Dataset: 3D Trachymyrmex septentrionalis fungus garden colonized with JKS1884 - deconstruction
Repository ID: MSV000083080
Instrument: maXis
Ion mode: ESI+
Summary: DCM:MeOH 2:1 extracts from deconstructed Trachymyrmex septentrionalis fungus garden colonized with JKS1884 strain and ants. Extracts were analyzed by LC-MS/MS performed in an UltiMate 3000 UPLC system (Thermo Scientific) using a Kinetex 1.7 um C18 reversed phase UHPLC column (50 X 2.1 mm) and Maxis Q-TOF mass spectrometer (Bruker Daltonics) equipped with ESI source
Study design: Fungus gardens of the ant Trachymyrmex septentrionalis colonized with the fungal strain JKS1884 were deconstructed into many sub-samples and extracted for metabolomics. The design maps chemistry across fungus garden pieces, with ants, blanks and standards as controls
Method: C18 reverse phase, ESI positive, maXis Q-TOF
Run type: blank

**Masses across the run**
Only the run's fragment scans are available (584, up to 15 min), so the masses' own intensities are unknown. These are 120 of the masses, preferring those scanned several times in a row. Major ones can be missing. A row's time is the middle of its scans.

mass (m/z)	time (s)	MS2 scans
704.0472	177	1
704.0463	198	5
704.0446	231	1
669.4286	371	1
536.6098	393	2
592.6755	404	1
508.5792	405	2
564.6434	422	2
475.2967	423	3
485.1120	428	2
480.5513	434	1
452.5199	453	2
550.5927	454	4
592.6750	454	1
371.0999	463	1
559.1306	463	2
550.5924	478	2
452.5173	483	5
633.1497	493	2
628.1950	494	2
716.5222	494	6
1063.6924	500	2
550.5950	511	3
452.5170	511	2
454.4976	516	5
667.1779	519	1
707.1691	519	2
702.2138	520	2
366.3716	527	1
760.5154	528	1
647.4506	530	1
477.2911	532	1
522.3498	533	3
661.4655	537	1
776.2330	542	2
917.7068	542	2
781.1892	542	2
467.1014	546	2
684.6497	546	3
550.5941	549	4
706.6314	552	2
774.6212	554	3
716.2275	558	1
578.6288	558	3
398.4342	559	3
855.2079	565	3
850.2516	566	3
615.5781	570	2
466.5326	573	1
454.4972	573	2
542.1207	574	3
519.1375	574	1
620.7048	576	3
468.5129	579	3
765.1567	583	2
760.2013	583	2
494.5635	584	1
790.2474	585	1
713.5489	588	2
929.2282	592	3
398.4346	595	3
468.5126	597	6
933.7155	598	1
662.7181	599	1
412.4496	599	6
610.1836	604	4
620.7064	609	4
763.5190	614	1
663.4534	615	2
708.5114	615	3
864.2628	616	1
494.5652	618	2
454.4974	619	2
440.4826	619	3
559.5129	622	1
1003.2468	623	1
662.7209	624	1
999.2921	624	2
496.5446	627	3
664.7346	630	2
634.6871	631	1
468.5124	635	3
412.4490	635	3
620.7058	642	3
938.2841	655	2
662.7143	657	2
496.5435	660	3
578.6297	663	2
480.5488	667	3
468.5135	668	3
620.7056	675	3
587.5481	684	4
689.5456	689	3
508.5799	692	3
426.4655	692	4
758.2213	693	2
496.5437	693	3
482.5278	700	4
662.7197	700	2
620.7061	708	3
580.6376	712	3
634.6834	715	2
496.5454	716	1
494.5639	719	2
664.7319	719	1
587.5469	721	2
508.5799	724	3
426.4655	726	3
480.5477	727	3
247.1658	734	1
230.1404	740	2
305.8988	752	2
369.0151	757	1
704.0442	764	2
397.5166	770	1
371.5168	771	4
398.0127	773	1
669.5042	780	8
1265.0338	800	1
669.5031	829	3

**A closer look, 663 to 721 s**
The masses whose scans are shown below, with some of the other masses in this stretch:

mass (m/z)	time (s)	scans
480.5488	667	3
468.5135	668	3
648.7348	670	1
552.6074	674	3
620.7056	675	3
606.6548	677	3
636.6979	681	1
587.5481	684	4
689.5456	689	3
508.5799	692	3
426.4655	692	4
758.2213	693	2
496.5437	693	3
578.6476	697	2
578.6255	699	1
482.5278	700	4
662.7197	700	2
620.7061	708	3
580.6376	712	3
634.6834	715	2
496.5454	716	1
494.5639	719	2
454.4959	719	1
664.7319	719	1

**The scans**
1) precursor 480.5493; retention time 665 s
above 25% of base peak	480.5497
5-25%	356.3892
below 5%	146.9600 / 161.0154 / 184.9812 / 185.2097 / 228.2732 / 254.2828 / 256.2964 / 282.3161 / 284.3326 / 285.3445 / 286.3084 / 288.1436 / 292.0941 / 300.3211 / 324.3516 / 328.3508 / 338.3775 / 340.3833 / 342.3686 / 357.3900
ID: Tentative composition C33H70N+. A better scan would help confirm this.

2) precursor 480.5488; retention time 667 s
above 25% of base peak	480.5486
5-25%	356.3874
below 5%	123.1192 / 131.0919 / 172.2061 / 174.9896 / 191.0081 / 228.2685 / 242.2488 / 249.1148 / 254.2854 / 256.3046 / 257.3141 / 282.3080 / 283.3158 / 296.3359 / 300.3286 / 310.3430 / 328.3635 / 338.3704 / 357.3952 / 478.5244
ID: Tentative composition C33H70N+. A better scan would help confirm this.

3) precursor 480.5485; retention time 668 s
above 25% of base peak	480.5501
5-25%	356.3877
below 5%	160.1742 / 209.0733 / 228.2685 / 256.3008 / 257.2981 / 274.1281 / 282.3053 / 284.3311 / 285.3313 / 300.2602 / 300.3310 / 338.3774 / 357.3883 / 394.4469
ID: Tentative composition C33H70N+. A better scan would help confirm this.

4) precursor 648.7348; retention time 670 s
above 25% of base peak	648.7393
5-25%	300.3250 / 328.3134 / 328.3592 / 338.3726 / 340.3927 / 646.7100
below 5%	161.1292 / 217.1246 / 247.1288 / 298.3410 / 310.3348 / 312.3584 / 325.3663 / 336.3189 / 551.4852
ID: Tentative composition C45H94N+. A better scan would help confirm this.

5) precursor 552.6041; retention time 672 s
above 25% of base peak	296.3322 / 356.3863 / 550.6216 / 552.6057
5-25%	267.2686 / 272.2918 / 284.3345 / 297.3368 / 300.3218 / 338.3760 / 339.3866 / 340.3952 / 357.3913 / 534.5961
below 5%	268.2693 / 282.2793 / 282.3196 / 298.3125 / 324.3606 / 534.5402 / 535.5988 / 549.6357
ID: Tentative composition C37H78NO+.

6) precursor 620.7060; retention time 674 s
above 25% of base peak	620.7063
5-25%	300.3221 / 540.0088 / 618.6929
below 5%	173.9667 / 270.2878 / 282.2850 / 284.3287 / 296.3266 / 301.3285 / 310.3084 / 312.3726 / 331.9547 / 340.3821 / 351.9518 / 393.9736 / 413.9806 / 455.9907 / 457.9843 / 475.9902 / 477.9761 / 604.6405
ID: Reads as inorganic or metal-containing ion. A better scan would help confirm this.

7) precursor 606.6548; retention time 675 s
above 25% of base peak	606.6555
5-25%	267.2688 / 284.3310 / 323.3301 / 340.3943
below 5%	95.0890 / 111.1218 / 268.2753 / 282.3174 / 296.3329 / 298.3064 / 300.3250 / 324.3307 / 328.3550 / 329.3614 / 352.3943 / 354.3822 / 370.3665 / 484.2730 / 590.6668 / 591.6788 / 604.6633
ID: Candidate ion formulas, none certain: C41H84NO+ 0.69. Under C41H84NO+: assigned ions: 352.3943 C24H50N+, 340.3943 C23H50N+, 323.3301 C22H43O+, 300.3250 C19H42NO+, 296.3329 C20H42N+, 284.3310 C19H42N+, 282.3174 C19H40N+, 267.2688 C18H35O+. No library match.

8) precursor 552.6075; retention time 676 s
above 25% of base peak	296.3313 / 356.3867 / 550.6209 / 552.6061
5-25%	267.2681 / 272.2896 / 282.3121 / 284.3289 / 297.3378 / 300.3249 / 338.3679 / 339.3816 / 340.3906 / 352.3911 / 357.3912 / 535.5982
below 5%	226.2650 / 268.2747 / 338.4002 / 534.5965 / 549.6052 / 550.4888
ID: Tentative composition C37H78NO+.

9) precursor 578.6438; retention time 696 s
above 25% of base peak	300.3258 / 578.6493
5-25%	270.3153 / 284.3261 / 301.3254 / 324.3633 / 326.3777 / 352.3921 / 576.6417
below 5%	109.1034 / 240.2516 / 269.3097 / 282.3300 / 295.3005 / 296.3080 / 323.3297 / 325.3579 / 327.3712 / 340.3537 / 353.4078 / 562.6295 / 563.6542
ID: Formula: undetermined. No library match.

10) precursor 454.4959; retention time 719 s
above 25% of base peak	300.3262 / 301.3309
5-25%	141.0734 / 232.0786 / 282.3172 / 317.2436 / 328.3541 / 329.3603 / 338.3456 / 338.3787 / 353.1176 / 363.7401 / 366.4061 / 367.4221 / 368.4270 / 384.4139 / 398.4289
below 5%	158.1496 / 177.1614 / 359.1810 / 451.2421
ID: Tentative composition C30H64NO+. A better scan would help confirm this.
Assigned peaks: 282.3172 C19H40N+ loss of C11H24O; 300.3262 C19H42NO+ loss of C11H22; 338.3787 C23H48N+ loss of C7H16O; 368.4270 C25H54N+ loss of C5H10O

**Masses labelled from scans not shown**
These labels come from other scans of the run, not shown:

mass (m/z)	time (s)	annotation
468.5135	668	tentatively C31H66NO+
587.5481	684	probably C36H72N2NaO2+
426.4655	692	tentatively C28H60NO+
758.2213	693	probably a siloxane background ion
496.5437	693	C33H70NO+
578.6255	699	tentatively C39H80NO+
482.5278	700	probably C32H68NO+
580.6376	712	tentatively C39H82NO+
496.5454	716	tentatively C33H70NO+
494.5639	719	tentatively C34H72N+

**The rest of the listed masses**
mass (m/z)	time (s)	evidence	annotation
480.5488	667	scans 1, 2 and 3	tentatively C33H70N+
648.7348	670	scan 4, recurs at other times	tentatively C45H94N+ (perhaps background, or a peak's tail)
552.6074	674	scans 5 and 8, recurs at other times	tentatively C37H78NO+ (perhaps background, or a peak's tail)
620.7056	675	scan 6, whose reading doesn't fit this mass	unlabelled
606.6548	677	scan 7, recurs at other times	unlabelled (perhaps background, or a peak's tail)
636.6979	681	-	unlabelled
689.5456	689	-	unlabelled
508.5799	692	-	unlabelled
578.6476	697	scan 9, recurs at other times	unlabelled (perhaps background, or a peak's tail)
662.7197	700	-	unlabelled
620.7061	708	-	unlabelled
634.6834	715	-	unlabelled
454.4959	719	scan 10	tentatively C30H64NO+
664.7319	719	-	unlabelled